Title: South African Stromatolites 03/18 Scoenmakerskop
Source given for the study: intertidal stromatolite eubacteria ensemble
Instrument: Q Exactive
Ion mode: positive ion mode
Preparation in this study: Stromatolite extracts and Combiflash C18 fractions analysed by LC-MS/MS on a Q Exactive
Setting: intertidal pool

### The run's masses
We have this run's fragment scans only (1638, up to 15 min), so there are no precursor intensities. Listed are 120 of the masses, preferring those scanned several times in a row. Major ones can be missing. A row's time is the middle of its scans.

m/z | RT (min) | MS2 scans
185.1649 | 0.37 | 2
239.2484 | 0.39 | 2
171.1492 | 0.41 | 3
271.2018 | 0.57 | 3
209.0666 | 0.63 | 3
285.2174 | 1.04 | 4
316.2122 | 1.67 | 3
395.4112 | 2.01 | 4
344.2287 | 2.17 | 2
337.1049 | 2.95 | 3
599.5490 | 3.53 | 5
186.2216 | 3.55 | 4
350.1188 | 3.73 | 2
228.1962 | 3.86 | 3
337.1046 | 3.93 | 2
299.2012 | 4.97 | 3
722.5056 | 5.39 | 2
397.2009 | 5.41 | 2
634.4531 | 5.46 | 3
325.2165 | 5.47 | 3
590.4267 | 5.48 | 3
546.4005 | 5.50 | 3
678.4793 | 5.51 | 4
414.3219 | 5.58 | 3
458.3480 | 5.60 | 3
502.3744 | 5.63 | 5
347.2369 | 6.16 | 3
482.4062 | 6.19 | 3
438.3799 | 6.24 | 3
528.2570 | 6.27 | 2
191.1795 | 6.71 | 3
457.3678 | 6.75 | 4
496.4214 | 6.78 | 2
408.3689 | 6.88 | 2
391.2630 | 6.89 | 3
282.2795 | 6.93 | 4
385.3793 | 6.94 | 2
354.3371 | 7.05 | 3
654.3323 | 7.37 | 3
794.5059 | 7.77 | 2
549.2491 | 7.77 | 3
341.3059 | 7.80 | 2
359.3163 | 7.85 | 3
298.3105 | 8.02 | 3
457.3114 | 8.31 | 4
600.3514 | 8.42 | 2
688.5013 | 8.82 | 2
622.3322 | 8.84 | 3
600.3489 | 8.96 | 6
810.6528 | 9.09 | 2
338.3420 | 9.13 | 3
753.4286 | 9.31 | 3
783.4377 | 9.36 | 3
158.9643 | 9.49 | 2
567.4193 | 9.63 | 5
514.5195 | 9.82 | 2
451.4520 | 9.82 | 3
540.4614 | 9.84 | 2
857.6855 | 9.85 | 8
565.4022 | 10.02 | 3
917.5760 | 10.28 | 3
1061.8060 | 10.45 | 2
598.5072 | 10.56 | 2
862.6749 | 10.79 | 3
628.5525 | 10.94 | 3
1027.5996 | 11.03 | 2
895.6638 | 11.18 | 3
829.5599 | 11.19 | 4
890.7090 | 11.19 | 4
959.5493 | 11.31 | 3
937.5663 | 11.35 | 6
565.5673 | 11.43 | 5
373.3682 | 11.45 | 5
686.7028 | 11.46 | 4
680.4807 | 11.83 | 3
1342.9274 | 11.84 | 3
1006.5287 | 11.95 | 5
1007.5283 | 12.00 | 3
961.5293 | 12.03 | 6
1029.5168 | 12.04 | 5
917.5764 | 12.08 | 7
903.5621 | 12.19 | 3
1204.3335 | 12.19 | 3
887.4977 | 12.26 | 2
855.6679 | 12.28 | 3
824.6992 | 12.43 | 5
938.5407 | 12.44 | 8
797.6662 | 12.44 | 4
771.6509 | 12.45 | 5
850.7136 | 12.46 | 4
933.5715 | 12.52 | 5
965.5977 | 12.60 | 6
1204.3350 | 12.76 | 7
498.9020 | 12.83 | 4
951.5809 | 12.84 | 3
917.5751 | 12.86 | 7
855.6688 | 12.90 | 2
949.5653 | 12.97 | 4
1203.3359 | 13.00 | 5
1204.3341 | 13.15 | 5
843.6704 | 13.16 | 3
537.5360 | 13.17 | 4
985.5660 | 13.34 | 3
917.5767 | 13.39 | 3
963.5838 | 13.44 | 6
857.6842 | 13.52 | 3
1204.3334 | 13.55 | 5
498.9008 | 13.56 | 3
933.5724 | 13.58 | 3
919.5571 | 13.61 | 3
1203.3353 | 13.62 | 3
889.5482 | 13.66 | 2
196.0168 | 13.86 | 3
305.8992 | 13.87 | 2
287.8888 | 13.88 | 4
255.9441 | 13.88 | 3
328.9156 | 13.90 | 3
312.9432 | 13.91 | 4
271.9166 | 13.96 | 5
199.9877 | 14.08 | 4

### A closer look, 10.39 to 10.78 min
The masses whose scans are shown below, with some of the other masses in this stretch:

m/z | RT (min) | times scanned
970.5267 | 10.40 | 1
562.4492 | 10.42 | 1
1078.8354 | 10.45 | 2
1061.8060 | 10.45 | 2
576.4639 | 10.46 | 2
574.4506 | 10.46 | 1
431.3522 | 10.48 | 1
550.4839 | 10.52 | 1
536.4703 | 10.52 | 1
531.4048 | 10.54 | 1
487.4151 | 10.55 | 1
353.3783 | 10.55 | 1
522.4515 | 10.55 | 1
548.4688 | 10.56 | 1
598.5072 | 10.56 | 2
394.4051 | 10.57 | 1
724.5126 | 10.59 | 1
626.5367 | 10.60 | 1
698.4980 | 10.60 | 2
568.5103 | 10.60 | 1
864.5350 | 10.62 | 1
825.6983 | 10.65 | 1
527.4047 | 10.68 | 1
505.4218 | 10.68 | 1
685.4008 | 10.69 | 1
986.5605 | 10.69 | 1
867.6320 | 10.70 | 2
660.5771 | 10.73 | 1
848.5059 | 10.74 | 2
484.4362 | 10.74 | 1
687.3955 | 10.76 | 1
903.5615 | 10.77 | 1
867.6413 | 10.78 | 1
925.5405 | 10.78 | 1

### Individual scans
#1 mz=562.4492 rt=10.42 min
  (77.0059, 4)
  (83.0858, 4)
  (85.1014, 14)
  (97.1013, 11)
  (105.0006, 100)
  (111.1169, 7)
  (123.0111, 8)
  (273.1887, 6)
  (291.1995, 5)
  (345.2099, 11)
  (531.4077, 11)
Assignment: Ion C31H64NO5S+, likely [M+NH4]+ of C31H60O5S; structure open.
Annotated peaks:
- 531.4077 = C30H59O5S+
- 291.1995 = C15H31O3S+
- 273.1887 = C15H29O2S+
- 123.0111 = C3H7O3S+
- 111.1169 = C8H15+
- 105.0006 = C3H5O2S+
- 97.1013 = C7H13+
- 85.1014 = C6H13+
- 83.0858 = C6H11+
- 77.0059 = C2H5OS+

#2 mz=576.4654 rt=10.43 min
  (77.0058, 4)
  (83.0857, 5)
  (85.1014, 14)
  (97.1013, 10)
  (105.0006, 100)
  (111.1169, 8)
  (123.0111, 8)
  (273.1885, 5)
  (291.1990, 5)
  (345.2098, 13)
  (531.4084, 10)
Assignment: Ion C32H66NO5S+, likely [M+NH4]+ of C32H62O5S; structure open. Class: Carboxylic acids and derivatives.
Annotated peaks:
- 531.4084 = C30H59O5S+
- 291.1990 = C15H31O3S+
- 273.1885 = C15H29O2S+
- 123.0111 = C3H7O3S+
- 111.1169 = C8H15+
- 105.0006 = C3H5O2S+
- 97.1013 = C7H13+
- 85.1014 = C6H13+
- 83.0857 = C6H11+
- 77.0058 = C2H5OS+

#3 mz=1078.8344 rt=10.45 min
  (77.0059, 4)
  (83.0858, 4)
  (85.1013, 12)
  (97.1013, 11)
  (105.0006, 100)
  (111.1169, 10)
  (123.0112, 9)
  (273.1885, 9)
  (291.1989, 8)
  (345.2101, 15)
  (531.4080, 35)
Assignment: Tentatively CCCCCCCCCCCCOC(=O)CCSCCC(=O)OCCCCCCC(O)CCCCC or a related isomer (C30H58O5S, [2M+NH4]+). This ion alone may not settle the call.
Annotated peaks:
- 345.2101 = C18H33O4S+
- 291.1989 = C15H31O3S+
- 273.1885 = C15H29O2S+
- 123.0112 = C3H7O3S+
- 111.1169 = C8H15+
- 105.0006 = C3H5O2S+
- 97.1013 = C7H13+
- 85.1013 = C6H13+
- 77.0059 = C2H5OS+

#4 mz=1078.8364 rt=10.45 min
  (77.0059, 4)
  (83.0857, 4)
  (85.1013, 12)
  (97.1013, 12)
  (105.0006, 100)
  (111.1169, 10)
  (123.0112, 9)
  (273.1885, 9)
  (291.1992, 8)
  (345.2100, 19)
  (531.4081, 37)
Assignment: Tentatively CCCCCCCCCCCCOC(=O)CCSCCC(=O)OCCCCCCC(O)CCCCC or a related isomer (C30H58O5S, [2M+NH4]+). This ion alone may not settle the call.
Annotated peaks:
- 345.2100 = C18H33O4S+
- 291.1992 = C15H31O3S+
- 273.1885 = C15H29O2S+
- 123.0112 = C3H7O3S+
- 111.1169 = C8H15+
- 105.0006 = C3H5O2S+
- 97.1013 = C7H13+
- 85.1013 = C6H13+

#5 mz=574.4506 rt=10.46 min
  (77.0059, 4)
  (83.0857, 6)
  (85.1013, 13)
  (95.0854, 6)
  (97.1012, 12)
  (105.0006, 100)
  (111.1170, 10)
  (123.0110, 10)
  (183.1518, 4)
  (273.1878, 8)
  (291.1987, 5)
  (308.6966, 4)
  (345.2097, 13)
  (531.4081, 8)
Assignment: Ion formula probably C32H64NO5S+.
Annotated peaks:
- 531.4081 = C30H59O5S+
- 345.2097 = C18H33O4S+
- 291.1987 = C15H31O3S+
- 273.1878 = C15H29O2S+
- 123.0110 = C3H7O3S+
- 111.1170 = C8H15+
- 105.0006 = C3H5O2S+
- 97.1012 = C7H13+
- 95.0854 = C7H11+
- 85.1013 = C6H13+
- 83.0857 = C6H11+
- 77.0059 = C2H5OS+

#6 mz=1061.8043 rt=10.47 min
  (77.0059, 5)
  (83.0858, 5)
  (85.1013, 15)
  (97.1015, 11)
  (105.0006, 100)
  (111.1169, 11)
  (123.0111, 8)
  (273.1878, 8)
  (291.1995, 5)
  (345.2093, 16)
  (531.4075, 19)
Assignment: Appears at about the same time as scan 3, and the two masses fit one molecule, C30H58O5S, as [2M+NH4]+ there and [2M+H]+ here. The ion is then C60H117O10S2+.
Annotated peaks:
- 345.2093 = C18H33O4S+
- 291.1995 = C15H31O3S+
- 273.1878 = C15H29O2S+
- 123.0111 = C3H7O3S+
- 111.1169 = C8H15+
- 105.0006 = C3H5O2S+
- 97.1015 = C7H13+
- 85.1013 = C6H13+
- 83.0858 = C6H11+
- 77.0059 = C2H5OS+

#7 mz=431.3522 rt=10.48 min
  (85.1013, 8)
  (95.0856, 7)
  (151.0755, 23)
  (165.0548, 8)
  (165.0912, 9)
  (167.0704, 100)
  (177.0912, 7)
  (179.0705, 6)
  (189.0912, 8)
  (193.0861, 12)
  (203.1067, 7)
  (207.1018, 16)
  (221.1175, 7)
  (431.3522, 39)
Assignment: Composition C28H47O3+; not identified further.
Annotated peaks:
- 431.3522 = precursor
- 221.1175 = C13H17O3+
- 207.1018 = C12H15O3+
- 203.1067 = C13H15O2+
- 193.0861 = C11H13O3+
- 189.0912 = C12H13O2+
- 179.0705 = C10H11O3+
- 177.0912 = C11H13O2+
- 167.0704 = C9H11O3+
- 165.0912 = C10H13O2+
- 165.0548 = C9H9O3+
- 151.0755 = C9H11O2+
- 95.0856 = C7H11+
- 85.1013 = C6H13+

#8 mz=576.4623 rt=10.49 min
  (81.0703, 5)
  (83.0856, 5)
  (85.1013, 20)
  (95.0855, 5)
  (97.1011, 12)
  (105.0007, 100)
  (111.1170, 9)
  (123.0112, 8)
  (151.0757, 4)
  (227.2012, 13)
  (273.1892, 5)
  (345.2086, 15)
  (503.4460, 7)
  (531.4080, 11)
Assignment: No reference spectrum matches. No formula scored well. By mass alone: 111.1170 C8H15+, 97.1011 C7H13+, 85.1013 C6H13+, 83.0856 C6H11+, 81.0703 C6H9+.

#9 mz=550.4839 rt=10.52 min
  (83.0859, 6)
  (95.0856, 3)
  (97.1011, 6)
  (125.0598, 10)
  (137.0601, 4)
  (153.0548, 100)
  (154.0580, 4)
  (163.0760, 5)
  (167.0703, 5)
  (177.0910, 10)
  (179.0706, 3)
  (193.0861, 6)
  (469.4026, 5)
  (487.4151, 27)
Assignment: Ion formula probably C34H64NO4+.
Annotated peaks:
- 487.4151 = C32H55O3+
- 193.0861 = C11H13O3+
- 177.0910 = C11H13O2+
- 167.0703 = C9H11O3+
- 163.0760 = C10H11O2+
- 153.0548 = C8H9O3+
- 137.0601 = C8H9O2+
- 125.0598 = C7H9O2+
- 97.1011 = C7H13+
- 83.0859 = C6H11+

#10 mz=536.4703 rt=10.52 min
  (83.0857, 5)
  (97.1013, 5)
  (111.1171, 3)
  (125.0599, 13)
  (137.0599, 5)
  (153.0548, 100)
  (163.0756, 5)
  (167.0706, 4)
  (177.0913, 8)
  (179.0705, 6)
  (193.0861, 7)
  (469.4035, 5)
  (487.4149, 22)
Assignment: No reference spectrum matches. No formula scored well. By mass alone: 153.0548 C8H9O3+, 125.0599 C7H9O2+, 83.0857 C6H11+.

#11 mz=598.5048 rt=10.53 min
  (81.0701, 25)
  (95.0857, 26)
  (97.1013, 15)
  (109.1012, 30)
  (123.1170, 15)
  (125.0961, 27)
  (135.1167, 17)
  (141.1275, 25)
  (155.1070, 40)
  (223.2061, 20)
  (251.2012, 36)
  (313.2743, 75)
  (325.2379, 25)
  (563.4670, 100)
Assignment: Ion formula probably C35H68NO6+.
Annotated peaks:
- 563.4670 = C35H63O5+
- 325.2379 = C19H33O4+
- 313.2743 = C19H37O3+
- 251.2012 = C16H27O2+
- 223.2061 = C15H27O+
- 155.1070 = C9H15O2+
- 141.1275 = C9H17O+
- 135.1167 = C10H15+
- 125.0961 = C8H13O+
- 123.1170 = C9H15+
- 109.1012 = C8H13+
- 97.1013 = C7H13+
- 95.0857 = C7H11+
- 81.0701 = C6H9+

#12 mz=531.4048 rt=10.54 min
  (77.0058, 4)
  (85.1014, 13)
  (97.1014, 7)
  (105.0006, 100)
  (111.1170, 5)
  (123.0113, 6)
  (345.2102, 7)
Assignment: Ion formula probably C33H55O5+. This ion alone may not settle the call. Much of the strong signal is not assigned to this ion.

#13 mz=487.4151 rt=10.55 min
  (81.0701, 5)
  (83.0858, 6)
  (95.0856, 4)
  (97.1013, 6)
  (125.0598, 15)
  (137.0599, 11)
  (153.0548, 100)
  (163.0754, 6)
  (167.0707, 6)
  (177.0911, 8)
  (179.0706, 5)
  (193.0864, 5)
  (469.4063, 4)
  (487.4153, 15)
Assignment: Ion formula probably C32H55O3+.
Annotated peaks:
- 487.4153 = precursor
- 193.0864 = C11H13O3+
- 179.0706 = C10H11O3+
- 177.0911 = C11H13O2+
- 167.0707 = C9H11O3+
- 163.0754 = C10H11O2+
- 153.0548 = C8H9O3+
- 137.0599 = C8H9O2+
- 125.0598 = C7H9O2+
- 97.1013 = C7H13+
- 95.0856 = C7H11+
- 83.0858 = C6H11+
- 81.0701 = C6H9+

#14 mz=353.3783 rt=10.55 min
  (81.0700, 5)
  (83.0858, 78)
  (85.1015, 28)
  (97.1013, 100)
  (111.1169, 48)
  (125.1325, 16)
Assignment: Ion C24H49O+, likely [M+H]+ of C24H48O; structure open.
Annotated peaks:
- 125.1325 = C9H17+
- 111.1169 = C8H15+
- 97.1013 = C7H13+
- 85.1015 = C6H13+
- 83.0858 = C6H11+
- 81.0700 = C6H9+

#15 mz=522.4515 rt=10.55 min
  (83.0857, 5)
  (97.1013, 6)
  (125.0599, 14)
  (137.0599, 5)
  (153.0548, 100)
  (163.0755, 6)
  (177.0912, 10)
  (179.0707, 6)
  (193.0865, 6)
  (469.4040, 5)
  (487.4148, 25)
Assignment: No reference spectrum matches. No formula scored well. Neutral losses: H2O + NH3 to 487.4148. By mass alone: 153.0548 C8H9O3+, 125.0599 C7H9O2+, 97.1013 C7H13+.

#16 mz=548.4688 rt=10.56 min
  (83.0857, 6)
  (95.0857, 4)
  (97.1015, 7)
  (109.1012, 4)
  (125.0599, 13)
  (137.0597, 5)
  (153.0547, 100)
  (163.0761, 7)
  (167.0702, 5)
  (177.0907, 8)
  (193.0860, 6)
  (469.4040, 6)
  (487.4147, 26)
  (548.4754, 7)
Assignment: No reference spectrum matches. No formula scored well. By mass alone: 153.0547 C8H9O3+, 125.0599 C7H9O2+, 97.1015 C7H13+, 83.0857 C6H11+.

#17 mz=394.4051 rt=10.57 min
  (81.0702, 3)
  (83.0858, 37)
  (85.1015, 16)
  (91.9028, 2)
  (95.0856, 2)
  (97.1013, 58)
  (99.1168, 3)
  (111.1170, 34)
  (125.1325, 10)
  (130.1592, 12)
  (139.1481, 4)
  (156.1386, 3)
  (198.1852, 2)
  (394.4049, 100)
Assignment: Ion C26H52NO+, likely [M+H]+ of C26H51NO; structure open.
Annotated peaks:
- 394.4049 = precursor
- 156.1386 = C9H18NO+
- 139.1481 = C10H19+
- 130.1592 = C8H20N+
- 125.1325 = C9H17+
- 111.1170 = C8H15+
- 99.1168 = C7H15+
- 97.1013 = C7H13+
- 85.1015 = C6H13+
- 83.0858 = C6H11+
- 81.0702 = C6H9+

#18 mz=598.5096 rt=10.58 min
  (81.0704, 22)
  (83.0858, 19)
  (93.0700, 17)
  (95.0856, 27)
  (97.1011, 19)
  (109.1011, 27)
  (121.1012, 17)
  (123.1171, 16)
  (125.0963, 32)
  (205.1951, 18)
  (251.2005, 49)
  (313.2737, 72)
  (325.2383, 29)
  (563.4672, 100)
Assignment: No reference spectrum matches. No formula scored well. By mass alone: 125.0963 C8H13O+, 123.1171 C9H15+, 121.1012 C9H13+, 109.1011 C8H13+, 97.1011 C7H13+, 95.0856 C7H11+, 93.0700 C7H9+, 83.0858 C6H11+, 81.0704 C6H9+.

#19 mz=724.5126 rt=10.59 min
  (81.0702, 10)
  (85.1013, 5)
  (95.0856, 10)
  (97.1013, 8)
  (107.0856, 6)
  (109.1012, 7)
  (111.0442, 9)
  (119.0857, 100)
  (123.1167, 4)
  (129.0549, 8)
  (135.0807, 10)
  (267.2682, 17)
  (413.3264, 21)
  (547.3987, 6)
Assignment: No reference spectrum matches. Candidate ion formulas, none certain: C37H75NO10P+, score 0.66; C39H70N3O9+, score 0.08. If C37H75NO10P+: fragment formulas: 413.3264 C24H45O5+, 267.2682 C18H35O+, 135.0807 C9H11O+, 129.0549 C6H9O3+, 123.1167 C9H15+, 119.0857 C9H11+, 111.0442 C6H7O2+, 109.1012 C8H13+, 107.0856 C8H11+, 97.1013 C7H13+, 95.0856 C7H11+, 85.1013 C6H13+, 81.0702 C6H9+.

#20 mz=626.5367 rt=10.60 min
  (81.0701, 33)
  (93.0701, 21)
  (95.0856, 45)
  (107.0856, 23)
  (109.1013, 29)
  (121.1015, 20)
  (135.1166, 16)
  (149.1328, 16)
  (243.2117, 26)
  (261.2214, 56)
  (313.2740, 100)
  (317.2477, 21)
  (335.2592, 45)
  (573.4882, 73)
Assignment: Ion formula probably C37H72NO6+.
Annotated peaks:
- 573.4882 = C37H65O4+
- 335.2592 = C21H35O3+
- 317.2477 = C21H33O2+
- 313.2740 = C19H37O3+
- 261.2214 = C18H29O+
- 243.2117 = C18H27+
- 149.1328 = C11H17+
- 135.1166 = C10H15+
- 121.1015 = C9H13+
- 109.1013 = C8H13+
- 107.0856 = C8H11+
- 95.0856 = C7H11+
- 93.0701 = C7H9+
- 81.0701 = C6H9+

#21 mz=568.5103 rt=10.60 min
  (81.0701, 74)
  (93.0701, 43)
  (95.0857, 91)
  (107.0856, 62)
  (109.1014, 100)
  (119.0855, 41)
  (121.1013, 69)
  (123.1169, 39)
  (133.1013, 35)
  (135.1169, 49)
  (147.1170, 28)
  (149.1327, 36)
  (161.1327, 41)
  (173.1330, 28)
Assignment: Ion C38H66NO2+, likely [M+NH4]+ of C38H62O2; structure open.
Annotated peaks:
- 173.1330 = C13H17+
- 161.1327 = C12H17+
- 149.1327 = C11H17+
- 147.1170 = C11H15+
- 135.1169 = C10H15+
- 133.1013 = C10H13+
- 123.1169 = C9H15+
- 121.1013 = C9H13+
- 119.0855 = C9H11+
- 109.1014 = C8H13+
- 107.0856 = C8H11+
- 95.0857 = C7H11+
- 93.0701 = C7H9+
- 81.0701 = C6H9+

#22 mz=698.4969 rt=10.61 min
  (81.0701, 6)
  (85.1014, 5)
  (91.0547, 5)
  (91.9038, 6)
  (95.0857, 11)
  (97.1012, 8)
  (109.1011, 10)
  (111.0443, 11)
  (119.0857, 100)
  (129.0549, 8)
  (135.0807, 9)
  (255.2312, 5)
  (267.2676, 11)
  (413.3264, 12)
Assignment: Tentatively CCCCCCCCCCCCCCCCCC(=O)OCC(O)C1OC(c2ccc(C)c(C)c2)OC2COC(c3ccc(C)c(C)c3)OC21 or a related isomer (C42H64O7, [M+NH4]+).
Annotated peaks:
- 413.3264 = C24H45O5+
- 267.2676 = C18H35O+
- 255.2312 = C16H31O2+
- 135.0807 = C9H11O+
- 129.0549 = C6H9O3+
- 119.0857 = C9H11+
- 111.0443 = C6H7O2+
- 109.1011 = C8H13+
- 97.1012 = C7H13+
- 95.0857 = C7H11+
- 91.0547 = C7H7+
- 85.1014 = C6H13+
- 81.0701 = C6H9+

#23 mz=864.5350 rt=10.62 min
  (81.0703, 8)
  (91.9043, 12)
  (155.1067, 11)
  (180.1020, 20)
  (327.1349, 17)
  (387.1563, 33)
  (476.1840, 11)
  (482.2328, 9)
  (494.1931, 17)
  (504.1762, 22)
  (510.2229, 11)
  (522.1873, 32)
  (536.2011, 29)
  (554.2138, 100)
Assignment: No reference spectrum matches. No formula scored well. By mass alone: 155.1067 C9H15O2+, 81.0703 C6H9+.

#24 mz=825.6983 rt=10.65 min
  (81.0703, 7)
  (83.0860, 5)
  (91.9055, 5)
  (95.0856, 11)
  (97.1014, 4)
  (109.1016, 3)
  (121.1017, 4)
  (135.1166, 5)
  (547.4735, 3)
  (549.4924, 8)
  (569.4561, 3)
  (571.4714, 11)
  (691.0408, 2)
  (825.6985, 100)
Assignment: Ion formula probably C51H94NaO6+.
Annotated peaks:
- 825.6985 = precursor
- 569.4561 = C35H62NaO4+
- 547.4735 = C35H63O4+
- 135.1166 = C10H15+
- 121.1017 = C9H13+
- 109.1016 = C8H13+
- 97.1014 = C7H13+
- 95.0856 = C7H11+
- 83.0860 = C6H11+
- 81.0703 = C6H9+

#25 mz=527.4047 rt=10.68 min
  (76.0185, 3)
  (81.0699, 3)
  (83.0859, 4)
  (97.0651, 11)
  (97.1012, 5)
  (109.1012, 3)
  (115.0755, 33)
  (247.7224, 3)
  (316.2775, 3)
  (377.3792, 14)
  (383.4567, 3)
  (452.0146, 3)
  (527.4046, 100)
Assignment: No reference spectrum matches. Candidate ion formulas, none certain: C29H55N2O6+, score 0.16. By mass alone: 115.0755 C6H11O2+, 109.1012 C8H13+, 97.1012 C7H13+, 97.0651 C6H9O+, 83.0859 C6H11+, 81.0699 C6H9+.

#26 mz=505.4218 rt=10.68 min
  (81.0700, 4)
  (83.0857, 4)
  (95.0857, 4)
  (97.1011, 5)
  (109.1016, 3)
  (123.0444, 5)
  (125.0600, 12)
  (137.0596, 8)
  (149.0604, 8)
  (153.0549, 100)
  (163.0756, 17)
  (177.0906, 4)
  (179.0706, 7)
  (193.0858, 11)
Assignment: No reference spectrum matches. No formula scored well. By mass alone: 153.0549 C8H9O3+, 125.0600 C7H9O2+, 97.1011 C7H13+.

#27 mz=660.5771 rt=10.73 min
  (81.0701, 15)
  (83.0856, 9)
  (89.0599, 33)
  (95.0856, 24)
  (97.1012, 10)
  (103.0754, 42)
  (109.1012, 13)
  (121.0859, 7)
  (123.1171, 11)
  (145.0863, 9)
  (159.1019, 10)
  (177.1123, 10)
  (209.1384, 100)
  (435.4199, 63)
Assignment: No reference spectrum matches. Candidate ion formulas, none certain: C38H78NO7+, score 0.87. If C38H78NO7+: fragment formulas: 209.1384 C9H21O5+, 159.1019 C8H15O3+, 145.0863 C7H13O3+, 123.1171 C9H15+, 121.0859 C5H13O3+, 109.1012 C8H13+, 103.0754 C5H11O2+, 97.1012 C7H13+, 95.0856 C7H11+, 83.0856 C6H11+, 81.0701 C6H9+.

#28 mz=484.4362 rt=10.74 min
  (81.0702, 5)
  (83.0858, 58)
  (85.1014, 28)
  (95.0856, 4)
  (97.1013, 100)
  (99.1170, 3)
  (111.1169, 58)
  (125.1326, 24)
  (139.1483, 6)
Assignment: Ion formula probably C29H58NO4+.
Annotated peaks:
- 139.1483 = C10H19+
- 125.1326 = C9H17+
- 111.1169 = C8H15+
- 97.1013 = C7H13+
- 95.0856 = C7H11+
- 85.1014 = C6H13+
- 83.0858 = C6H11+
- 81.0702 = C6H9+

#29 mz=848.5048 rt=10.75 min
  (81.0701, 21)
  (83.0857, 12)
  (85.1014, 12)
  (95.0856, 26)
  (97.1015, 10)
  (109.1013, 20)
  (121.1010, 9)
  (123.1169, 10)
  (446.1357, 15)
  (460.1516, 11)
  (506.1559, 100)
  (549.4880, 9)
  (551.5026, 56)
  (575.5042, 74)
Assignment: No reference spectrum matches. No formula scored well. By mass alone: 123.1169 C9H15+, 121.1010 C9H13+, 109.1013 C8H13+, 97.1015 C7H13+, 95.0856 C7H11+, 85.1014 C6H13+, 83.0857 C6H11+, 81.0701 C6H9+.

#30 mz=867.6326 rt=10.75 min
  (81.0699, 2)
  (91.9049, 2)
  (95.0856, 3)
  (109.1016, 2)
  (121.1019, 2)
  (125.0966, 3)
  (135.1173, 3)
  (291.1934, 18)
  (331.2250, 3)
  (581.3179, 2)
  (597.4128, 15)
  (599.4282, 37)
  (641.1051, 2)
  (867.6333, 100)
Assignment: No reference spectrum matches. No formula scored well. By mass alone: 135.1173 C10H15+, 125.0966 C8H13O+, 109.1016 C8H13+, 95.0856 C7H11+, 81.0699 C6H9+.

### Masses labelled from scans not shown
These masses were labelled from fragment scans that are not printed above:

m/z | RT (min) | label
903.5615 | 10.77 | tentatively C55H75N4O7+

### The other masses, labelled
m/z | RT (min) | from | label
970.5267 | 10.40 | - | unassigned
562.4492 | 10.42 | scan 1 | probably C31H60O5S [M+NH4]+
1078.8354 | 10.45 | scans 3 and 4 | tentatively CCCCCCCCCCCCOC(=O)CCSCCC(=O)OCCCCCCC(O)CCCCC or an isomer, C30H58O5S [2M+NH4]+, usually a lab contaminant
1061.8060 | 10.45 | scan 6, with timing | probably [2M+H]+ of the molecule that gives 1078.8354 (tentatively CCCCCCCCCCCCOC(=O)CCSCCC(=O)OCCCCCCC(O)CCCCC or an isomer), usually a lab contaminant
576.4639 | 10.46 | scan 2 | probably C32H62O5S [M+NH4]+
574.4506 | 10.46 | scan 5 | tentatively C32H64NO5S+
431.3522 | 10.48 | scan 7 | C28H47O3+
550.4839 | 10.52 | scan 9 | tentatively C34H64NO4+
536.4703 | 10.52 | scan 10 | unassigned
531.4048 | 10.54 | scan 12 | tentatively C33H55O5+ (the spectrum may be mixed)
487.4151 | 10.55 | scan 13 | tentatively C32H55O3+
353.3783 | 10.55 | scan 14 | probably C24H48O [M+H]+
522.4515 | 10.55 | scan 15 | unassigned
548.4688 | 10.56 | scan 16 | unassigned
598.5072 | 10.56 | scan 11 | tentatively C35H68NO6+
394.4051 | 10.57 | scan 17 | probably C26H51NO [M+H]+
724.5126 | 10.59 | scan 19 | unassigned
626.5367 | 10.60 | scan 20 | tentatively C37H72NO6+
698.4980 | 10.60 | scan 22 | tentatively CCCCCCCCCCCCCCCCCC(=O)OCC(O)C1OC(c2ccc(C)c(C)c2)OC2COC(c3ccc(C)c(C)c3)OC21 or an isomer, C42H64O7 [M+NH4]+
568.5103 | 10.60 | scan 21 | probably C38H62O2 [M+NH4]+
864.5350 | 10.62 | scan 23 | unassigned
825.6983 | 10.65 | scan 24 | tentatively C51H94NaO6+
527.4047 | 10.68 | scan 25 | unassigned
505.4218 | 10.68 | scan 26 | unassigned
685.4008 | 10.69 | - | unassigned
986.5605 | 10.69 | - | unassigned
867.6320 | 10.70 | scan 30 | unassigned
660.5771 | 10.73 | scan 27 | unassigned
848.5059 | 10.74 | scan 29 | unassigned
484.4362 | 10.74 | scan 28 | tentatively C29H58NO4+
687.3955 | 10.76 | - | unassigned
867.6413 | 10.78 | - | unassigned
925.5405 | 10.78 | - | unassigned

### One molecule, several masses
- At 10.45 min, 2 masses probably come from one molecule, tentatively CCCCCCCCCCCCOC(=O)CCSCCC(=O)OCCCCCCC(O)CCCCC or an isomer (C30H58O5S), usually a lab contaminant: 1078.8354 [2M+NH4]+ and 1061.8060 [2M+H]+.